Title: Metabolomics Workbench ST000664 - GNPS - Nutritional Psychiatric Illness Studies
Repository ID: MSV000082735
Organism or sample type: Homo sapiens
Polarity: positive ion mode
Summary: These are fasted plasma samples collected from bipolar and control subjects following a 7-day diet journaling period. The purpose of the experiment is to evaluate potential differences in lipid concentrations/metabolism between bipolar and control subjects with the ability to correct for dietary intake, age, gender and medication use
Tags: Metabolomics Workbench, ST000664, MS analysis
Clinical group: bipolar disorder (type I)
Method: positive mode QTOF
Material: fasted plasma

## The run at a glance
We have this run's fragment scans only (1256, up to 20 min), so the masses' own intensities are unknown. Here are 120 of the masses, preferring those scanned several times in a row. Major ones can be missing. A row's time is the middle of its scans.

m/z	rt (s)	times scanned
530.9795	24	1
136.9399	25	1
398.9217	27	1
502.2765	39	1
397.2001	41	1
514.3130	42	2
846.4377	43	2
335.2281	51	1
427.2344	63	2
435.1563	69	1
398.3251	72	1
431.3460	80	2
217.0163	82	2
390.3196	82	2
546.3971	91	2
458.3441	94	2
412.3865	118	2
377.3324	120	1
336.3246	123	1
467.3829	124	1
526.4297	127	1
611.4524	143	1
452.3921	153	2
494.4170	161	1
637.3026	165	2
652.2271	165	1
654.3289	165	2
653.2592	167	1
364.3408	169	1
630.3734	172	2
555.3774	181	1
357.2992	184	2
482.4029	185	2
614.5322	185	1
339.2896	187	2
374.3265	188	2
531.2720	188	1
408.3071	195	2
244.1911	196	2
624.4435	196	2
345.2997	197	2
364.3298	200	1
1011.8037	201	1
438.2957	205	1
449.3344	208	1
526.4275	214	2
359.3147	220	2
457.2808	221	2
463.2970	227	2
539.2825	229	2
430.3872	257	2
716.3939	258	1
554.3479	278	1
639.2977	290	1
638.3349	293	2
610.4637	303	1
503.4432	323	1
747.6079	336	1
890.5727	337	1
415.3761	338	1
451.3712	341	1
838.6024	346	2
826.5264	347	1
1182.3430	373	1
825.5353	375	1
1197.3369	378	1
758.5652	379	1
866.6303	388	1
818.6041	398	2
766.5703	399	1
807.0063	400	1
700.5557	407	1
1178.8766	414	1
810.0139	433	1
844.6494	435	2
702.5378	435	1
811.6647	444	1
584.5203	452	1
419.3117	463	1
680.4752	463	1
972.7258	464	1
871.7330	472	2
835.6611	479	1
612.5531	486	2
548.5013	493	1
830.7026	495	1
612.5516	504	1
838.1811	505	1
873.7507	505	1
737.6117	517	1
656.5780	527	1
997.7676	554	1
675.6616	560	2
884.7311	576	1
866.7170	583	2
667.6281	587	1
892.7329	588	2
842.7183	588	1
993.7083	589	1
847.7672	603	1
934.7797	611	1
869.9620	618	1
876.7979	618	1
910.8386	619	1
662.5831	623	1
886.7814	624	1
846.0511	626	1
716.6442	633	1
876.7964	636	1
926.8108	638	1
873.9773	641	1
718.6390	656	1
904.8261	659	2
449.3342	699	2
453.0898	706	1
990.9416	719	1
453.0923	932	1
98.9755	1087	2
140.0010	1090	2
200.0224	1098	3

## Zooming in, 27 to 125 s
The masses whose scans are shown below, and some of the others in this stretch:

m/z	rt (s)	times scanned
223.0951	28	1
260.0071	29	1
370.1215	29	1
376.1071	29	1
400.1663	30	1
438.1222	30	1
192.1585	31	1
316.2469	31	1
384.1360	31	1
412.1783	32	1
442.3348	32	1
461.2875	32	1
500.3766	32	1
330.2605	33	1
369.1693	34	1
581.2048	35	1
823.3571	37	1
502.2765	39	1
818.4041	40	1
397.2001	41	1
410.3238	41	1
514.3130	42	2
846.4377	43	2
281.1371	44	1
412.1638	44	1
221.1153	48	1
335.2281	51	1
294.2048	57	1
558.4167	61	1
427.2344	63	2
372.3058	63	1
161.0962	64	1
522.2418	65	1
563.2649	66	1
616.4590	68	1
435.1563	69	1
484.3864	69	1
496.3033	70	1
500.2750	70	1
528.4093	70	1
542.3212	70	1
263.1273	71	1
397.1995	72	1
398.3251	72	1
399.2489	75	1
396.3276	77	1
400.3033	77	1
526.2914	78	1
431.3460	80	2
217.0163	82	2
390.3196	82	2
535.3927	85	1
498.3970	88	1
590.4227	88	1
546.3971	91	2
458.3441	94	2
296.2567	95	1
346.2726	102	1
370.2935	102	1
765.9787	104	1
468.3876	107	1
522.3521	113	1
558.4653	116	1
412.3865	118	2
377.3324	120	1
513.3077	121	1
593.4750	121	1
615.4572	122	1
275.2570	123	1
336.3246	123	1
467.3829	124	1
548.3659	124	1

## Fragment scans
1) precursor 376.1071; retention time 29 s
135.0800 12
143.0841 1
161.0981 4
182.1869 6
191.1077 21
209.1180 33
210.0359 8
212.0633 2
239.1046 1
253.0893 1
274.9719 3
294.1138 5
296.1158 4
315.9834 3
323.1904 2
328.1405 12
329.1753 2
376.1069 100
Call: Likely formula C19H19N3O2S ([M+Na]+, ion C19H19N3NaO2S+). Likely class: Benzothiazepines. Another ion of the same compound would help confirm this.
Assigned peaks: 376.1069 = C19H19N3NaO2S+ precursor; 328.1405 = C19H19N3NaO+; 296.1158 = C18H15N3Na+; 191.1077 = C12H15O2+; 135.0800 = C9H11O+

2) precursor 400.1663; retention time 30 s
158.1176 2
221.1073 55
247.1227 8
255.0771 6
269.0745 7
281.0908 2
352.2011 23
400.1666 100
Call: [M+H]+ of Quetiapine Sulfoxide (C21H25N3O3S); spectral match. [O-][S+]1c2ccccc2N=C(N2CCN(CCOCCO)CC2)c2ccccc21.
Assigned peaks: 400.1666 = C21H26N3O3S+ precursor; 352.2011 = C21H26N3O2+; 269.0745 = C15H13N2OS+; 247.1227 = C17H15N2+; 221.1073 = C15H13N2+; 158.1176 = C8H16NO2+

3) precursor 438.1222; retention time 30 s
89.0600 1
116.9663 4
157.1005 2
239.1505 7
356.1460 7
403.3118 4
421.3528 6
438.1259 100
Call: Appears at about the same time as scan 2, and the two masses fit one molecule, C21H25N3O3S, as [M+H]+ there and [M+K]+ here. That would make the ion C21H25KN3O3S+.

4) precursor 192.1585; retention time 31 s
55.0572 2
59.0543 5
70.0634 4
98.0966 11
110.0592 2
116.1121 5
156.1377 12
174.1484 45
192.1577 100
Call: Mass differences fit H2O to 174.1484, 2 H2O to 156.1377. Formula candidates: C9H22NO3+ 0.89. The first would be C9H21NO3 as [M+H]+. Under C9H22NO3+: assigned product ions: 174.1484 C9H20NO2+, 156.1377 C9H18NO+, 98.0966 C6H12N+. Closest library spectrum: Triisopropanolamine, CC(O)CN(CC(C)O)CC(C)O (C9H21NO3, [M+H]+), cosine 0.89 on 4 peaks; too weak to name it.

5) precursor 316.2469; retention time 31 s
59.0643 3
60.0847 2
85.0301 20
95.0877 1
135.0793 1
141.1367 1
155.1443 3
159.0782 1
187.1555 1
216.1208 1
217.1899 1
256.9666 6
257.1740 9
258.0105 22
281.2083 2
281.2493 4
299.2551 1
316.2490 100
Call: Composition C17H34NO4+; not identified further. This scan alone may not settle the call.

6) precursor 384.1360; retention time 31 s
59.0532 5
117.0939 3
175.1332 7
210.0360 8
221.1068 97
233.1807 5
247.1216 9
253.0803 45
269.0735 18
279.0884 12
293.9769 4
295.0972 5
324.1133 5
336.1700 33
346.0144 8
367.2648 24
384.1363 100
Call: Formula candidates: C20H22N3O3S+ 0.55. The first would be C20H21N3O3S as [M+H]+. Under C20H22N3O3S+: assigned product ions: 336.1700 C20H22N3O2+, 253.0803 C15H13N2S+, 247.1216 C17H15N2+, 221.1068 C15H13N2+, 210.0360 C13H8NS+. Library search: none.

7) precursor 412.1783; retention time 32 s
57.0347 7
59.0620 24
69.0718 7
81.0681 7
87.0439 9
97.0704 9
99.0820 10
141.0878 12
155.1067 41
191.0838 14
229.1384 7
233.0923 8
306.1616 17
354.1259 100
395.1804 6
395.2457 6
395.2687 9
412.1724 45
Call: Small ions: 99.0820 C6H11O+, 87.0439 C4H7O2+, 57.0347 C3H5O+. Formula: undetermined. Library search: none.

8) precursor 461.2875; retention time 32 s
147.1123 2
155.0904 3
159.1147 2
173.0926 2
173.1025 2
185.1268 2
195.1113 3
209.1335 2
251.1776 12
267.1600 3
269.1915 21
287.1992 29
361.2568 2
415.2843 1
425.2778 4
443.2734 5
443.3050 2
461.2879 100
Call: Tentative composition C27H41O6+. This scan alone may not settle the call.
Assigned peaks: 461.2879 = C27H41O6+ precursor; 415.2843 = C26H39O4+; 361.2568 = C19H37O6+; 287.1992 = C19H27O2+; 269.1915 = C19H25O+; 267.1600 = C15H23O4+; 251.1776 = C19H23+; 209.1335 = C16H17+

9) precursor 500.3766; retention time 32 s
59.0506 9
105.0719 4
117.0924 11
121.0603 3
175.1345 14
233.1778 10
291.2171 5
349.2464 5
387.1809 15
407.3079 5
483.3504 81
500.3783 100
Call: Tentatively PPG (8), CC(O)COC(C)COC(C)COC(C)COC(C)COC(C)COC(C)COC(C)CO or a related isomer (C24H50O9, [M+NH4]+).
Ranked candidates for C24H50O9 [M+NH4]+: PPG (8), CC(O)COC(C)COC(C)COC(C)COC(C)COC(C)COC(C)COC(C)CO (19%); CC(O)COC(C)COC(C)COC(C)COCC(C)OCC(C)OCC(C)OCC(C)O (7%); OCCCOCCCOCCCOCCCOCCCOCCCOCCCOCCCO (6%); not listed (68%)
Assigned peaks: 500.3783 = C24H54NO9+ precursor; 483.3504 = C24H51O9+; 175.1345 = C9H19O3+; 117.0924 = C6H13O2+; 59.0506 = C3H7O+

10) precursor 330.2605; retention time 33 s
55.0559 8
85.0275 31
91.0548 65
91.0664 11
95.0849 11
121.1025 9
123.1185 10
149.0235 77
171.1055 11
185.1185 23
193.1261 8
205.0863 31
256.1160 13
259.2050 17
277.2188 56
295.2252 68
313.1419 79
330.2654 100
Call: Composition C18H36NO4+; not identified further.
Assigned peaks: 330.2654 = C18H36NO4+ precursor; 295.2252 = C18H31O3+; 277.2188 = C18H29O2+; 259.2050 = C18H27O+; 185.1185 = C10H17O3+; 121.1025 = C9H13+; 95.0849 = C7H11+; 91.0548 = C7H7+; 85.0275 = C4H5O2+

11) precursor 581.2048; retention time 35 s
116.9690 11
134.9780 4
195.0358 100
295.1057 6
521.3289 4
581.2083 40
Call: C32H32F3N2O3S+ fits the precursor's mass; [M+H]+ of C32H31F3N2O3S. Structure not assigned.

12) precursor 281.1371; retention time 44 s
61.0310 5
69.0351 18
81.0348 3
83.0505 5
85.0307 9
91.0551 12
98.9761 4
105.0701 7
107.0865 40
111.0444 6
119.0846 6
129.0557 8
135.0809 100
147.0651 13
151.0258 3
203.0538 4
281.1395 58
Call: Composition C15H21O5+; not identified further.
Ranked candidates for C15H22O6 [M+H-H2O]+: Cc1ccc(C2OC(CO)C(O)C(C(O)CO)O2)cc1C (27%); Cc1ccc(C2OCC(O)C(C(O)C(O)CO)O2)cc1C (9%); Cc1ccc(C2OCC(O)C(C(O)C(O)CO)O2)c(C)c1 (7%); not listed (57%)
Assigned peaks: 281.1395 = C15H21O5+ precursor; 147.0651 = C6H11O4+; 135.0809 = C9H11O+; 129.0557 = C6H9O3+; 119.0846 = C9H11+; 111.0444 = C6H7O2+; 107.0865 = C8H11+; 105.0701 = C8H9+; 91.0551 = C7H7+; 83.0505 = C5H7O+

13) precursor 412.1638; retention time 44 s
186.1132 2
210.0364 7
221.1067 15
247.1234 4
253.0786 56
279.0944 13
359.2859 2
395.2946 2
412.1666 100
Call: Likely formula C22H25N3O3S ([M+H]+, ion C22H26N3O3S+).
Ranked candidates for C22H25N3O3S [M+H]+: O=C(O)COCCCN1CCN(C2=Nc3ccccc3Sc3ccccc32)CC1 (in silico) (10%); COC(=O)COCCN1CCN(C2=Nc3ccccc3Sc3ccccc32)CC1 (in silico) (7%); O=C(O)CCOCCN1CCN(C2=Nc3ccccc3Sc3ccccc32)CC1 (in silico) (3%); not listed (80%)
Assigned peaks: 412.1666 = C22H26N3O3S+ precursor; 253.0786 = C15H13N2S+; 247.1234 = C17H15N2+; 221.1067 = C15H13N2+; 210.0364 = C13H8NS+

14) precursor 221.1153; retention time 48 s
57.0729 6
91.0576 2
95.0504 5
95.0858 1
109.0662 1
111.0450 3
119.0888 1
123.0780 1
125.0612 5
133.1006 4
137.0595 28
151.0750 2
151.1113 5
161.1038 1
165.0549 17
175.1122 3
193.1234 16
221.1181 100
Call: Composition C13H17O3+; not identified further.
Assigned peaks: 221.1181 = C13H17O3+ precursor; 193.1234 = C12H17O2+; 175.1122 = C12H15O+; 165.0549 = C9H9O3+; 151.1113 = C10H15O+; 151.0750 = C9H11O2+; 137.0595 = C8H9O2+; 133.1006 = C10H13+; 125.0612 = C7H9O2+; 111.0450 = C6H7O2+; 109.0662 = C7H9O+; 95.0858 = C7H11+; 95.0504 = C6H7O+

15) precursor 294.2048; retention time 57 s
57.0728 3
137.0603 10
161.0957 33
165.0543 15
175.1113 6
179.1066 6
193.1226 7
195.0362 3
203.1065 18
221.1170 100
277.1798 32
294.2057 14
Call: Composition C17H28NO3+; not identified further.
Assigned peaks: 294.2057 = C17H28NO3+ precursor; 277.1798 = C17H25O3+; 221.1170 = C13H17O3+; 193.1226 = C12H17O2+; 179.1066 = C11H15O2+; 175.1113 = C12H15O+; 165.0543 = C9H9O3+; 161.0957 = C11H13O+; 137.0603 = C8H9O2+

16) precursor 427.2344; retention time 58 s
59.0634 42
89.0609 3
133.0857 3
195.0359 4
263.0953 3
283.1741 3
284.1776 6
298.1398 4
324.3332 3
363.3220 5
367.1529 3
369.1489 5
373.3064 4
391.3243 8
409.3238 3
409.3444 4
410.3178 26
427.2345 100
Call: Small ions: 89.0609 C4H9O2+. Formula: undetermined. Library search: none.

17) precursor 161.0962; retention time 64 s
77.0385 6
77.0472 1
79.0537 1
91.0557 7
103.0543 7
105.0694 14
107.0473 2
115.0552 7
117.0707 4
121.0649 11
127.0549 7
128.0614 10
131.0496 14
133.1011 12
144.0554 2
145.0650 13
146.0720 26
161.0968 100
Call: Composition C11H13O+; not identified further.
Assigned peaks: 161.0968 = C11H13O+ precursor; 145.0650 = C10H9O+; 133.1011 = C10H13+; 131.0496 = C9H7O+; 127.0549 = C10H7+; 121.0649 = C8H9O+; 117.0707 = C9H9+; 115.0552 = C9H7+; 105.0694 = C8H9+; 103.0543 = C8H7+; 91.0557 = C7H7+; 79.0537 = C6H7+; 77.0385 = C6H5+

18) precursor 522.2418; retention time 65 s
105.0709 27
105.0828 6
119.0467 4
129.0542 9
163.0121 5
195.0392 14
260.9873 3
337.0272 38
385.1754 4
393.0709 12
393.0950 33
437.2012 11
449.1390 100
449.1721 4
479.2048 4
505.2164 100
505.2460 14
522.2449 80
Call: Mass differences fit NH3 to 505.2164. Small ions: 105.0709 C8H9+. Formula candidates: C21H42NNaO10P+ 0.18. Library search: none.

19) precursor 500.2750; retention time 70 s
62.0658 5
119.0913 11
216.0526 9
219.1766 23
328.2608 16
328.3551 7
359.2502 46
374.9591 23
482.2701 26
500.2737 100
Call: Probably LPE 20:5, C25H42NO7P, as [M+H]+. This scan alone may not settle the call.
Assigned peaks: 500.2737 = C25H43NO7P+ precursor; 482.2701 = C25H41NO6P+; 219.1766 = C15H23O+

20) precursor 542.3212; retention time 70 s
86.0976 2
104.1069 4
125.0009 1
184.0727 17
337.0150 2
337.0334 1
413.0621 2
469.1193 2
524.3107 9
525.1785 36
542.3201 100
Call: Level 3: LPC 20:5 | C28H48NO7P | [M+H]+. Double-bond position and branching are not determined.
Assigned peaks: 542.3201 = C28H49NO7P+ precursor; 524.3107 = C28H47NO6P+; 184.0727 = C5H15NO4P+; 104.1069 = C5H14NO+; 86.0976 = C5H12N+

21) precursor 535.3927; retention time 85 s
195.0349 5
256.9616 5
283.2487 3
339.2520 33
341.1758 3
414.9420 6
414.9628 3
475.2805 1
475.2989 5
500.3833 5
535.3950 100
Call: Likely formula C30H56O6 ([M+Na]+, ion C30H56NaO6+). Another ion of the same compound would help confirm this.

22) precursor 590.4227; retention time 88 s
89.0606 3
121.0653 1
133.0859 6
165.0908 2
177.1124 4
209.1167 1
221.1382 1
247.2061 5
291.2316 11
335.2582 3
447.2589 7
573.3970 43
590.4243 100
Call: Likely formula C31H56O9 ([M+NH4]+, ion C31H60NO9+).
Ranked candidates for C31H56O9 [M+NH4]+: CCCCCCCCCc1ccc(OCCOCCOCCOCCOCCOCCOCCOCCO)cc1 (43%); CCCCCCC(C)(C)c1ccc(OCCOCCOCCOCCOCCOCCOCCOCCO)cc1 (11%); CCCCC(CCCC)c1ccc(OCCOCCOCCOCCOCCOCCOCCOCCO)cc1 (4%); CCC(C)CCC(CC)c1ccc(OCCOCCOCCOCCOCCOCCOCCOCCO)cc1 (4%); not listed (38%)
Assigned peaks: 590.4243 = C31H60NO9+ precursor; 573.3970 = C31H57O9+; 447.2589 = C22H39O9+; 291.2316 = C19H31O2+; 247.2061 = C17H27O+; 165.0908 = C10H13O2+

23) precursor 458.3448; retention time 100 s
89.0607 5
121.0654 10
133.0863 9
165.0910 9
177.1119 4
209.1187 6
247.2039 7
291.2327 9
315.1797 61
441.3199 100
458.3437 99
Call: Mass differences fit NH3 to 441.3199. Formula: undetermined. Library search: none.

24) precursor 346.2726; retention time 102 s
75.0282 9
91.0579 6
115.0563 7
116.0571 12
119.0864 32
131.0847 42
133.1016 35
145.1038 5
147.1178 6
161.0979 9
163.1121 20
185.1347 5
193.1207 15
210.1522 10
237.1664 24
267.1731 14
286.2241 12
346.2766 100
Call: Tentative composition C22H36NO2+. This scan alone may not settle the call.
Assigned peaks: 346.2766 = C22H36NO2+ precursor; 163.1121 = C11H15O+; 147.1178 = C11H15+; 133.1016 = C10H13+; 131.0847 = C10H11+; 119.0864 = C9H11+

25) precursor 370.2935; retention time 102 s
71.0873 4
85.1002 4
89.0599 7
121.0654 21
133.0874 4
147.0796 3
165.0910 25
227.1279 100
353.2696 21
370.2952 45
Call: Likely formula C21H36O4 ([M+NH4]+, ion C21H40NO4+).
Ranked candidates for C21H36O4 [M+NH4]+: CCCCCCC(C)(C)c1ccc(OCCOCCOCCO)cc1 (43%); 2-[2-[2-(4-nonylphenoxy)ethoxy]ethoxy]ethanol, CCCCCCCCCc1ccc(OCCOCCOCCO)cc1 (3%); not listed (54%)
Assigned peaks: 370.2952 = C21H40NO4+ precursor; 353.2696 = C21H37O4+; 227.1279 = C12H19O4+; 165.0910 = C10H13O2+; 121.0654 = C8H9O+

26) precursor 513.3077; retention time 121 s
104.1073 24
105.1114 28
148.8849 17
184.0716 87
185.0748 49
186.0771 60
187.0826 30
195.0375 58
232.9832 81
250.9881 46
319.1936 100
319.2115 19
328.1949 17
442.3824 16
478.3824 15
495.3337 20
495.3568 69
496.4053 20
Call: Small ions: 104.1073 C5H14NO+. Formula: undetermined. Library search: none.

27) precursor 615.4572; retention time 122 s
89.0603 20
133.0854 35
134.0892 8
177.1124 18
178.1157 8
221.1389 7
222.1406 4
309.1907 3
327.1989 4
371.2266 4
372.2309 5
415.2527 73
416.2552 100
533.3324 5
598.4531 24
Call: Likely formula C36H64O6 ([M+Na]+, ion C36H64NaO6+). Another ion of the same compound would help confirm this.

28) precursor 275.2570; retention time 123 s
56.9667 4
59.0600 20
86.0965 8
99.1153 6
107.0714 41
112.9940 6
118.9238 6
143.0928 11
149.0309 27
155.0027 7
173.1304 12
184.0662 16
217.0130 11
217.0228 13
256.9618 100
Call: Tentative composition C16H35O3+. This spectrum alone may not be enough to confirm it. Much of the strong signal is not assigned to this ion.

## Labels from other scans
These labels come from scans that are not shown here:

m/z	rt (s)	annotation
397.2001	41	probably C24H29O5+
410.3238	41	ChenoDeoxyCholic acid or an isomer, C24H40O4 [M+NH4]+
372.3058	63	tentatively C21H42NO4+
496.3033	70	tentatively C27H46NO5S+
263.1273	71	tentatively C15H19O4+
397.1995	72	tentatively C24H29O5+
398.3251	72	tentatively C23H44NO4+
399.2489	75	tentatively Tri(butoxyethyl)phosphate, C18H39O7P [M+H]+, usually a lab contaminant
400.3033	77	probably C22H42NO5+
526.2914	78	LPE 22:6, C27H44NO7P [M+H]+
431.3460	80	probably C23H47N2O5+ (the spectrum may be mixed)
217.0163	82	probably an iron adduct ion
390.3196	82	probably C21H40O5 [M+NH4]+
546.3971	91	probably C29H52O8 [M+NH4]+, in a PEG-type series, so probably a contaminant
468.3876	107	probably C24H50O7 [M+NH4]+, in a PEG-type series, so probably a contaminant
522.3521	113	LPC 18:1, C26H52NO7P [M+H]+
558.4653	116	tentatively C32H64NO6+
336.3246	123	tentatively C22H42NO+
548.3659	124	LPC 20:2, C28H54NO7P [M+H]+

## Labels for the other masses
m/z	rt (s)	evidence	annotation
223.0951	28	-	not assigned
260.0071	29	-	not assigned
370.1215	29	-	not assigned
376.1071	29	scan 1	probably C19H19N3O2S [M+Na]+
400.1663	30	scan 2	putatively Quetiapine Sulfoxide, C21H25N3O3S [M+H]+
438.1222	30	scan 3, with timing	probably [M+K]+ of the molecule that gives 400.1663 (putatively Quetiapine Sulfoxide)
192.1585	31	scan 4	not assigned
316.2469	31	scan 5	probably C17H34NO4+
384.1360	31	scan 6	not assigned
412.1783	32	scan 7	not assigned
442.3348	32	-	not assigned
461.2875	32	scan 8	tentatively C27H41O6+
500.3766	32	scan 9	tentatively PPG (8) or an isomer, C24H50O9 [M+NH4]+, usually a lab contaminant
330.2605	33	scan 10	C18H36NO4+
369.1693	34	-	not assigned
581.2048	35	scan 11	probably C32H31F3N2O3S [M+H]+
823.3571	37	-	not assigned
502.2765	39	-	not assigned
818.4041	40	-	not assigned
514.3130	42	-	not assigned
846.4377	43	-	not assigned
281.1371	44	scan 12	C15H21O5+
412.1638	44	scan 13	probably C22H25N3O3S [M+H]+
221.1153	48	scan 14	C13H17O3+
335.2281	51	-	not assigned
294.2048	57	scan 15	C17H28NO3+
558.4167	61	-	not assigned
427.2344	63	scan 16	not assigned
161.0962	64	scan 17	C11H13O+
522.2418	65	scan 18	not assigned
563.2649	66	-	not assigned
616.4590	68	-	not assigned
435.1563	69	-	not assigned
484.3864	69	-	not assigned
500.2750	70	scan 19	likely LPE 20:5, C25H42NO7P [M+H]+
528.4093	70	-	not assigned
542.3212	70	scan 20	LPC 20:5, C28H48NO7P [M+H]+
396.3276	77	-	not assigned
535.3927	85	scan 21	probably C30H56O6 [M+Na]+
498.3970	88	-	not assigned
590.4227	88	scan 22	probably C31H56O9 [M+NH4]+, in a PEG-type series, so probably a contaminant
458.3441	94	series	likely a PEG-type polymer or detergent, in a series with steps of C2H4O
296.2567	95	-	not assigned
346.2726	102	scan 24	tentatively C22H36NO2+
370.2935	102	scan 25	probably C21H36O4 [M+NH4]+, in a PEG-type series, so probably a contaminant
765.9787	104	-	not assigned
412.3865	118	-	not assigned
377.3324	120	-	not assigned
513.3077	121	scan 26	not assigned
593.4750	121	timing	probably [M+H]+ of the molecule that gives 615.4572 (C36H64O6)
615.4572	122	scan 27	probably C36H64O6 [M+Na]+
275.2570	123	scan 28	tentatively C16H35O3+ (the spectrum may be mixed)
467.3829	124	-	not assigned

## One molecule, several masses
- At 30 s, 2 masses probably come from one molecule, putatively Quetiapine Sulfoxide (C21H25N3O3S): 400.1663 [M+H]+ and 438.1222 [M+K]+.
- At 122 s, 2 masses probably come from one molecule, C36H64O6: 615.4572 [M+Na]+ and 593.4750 [M+H]+.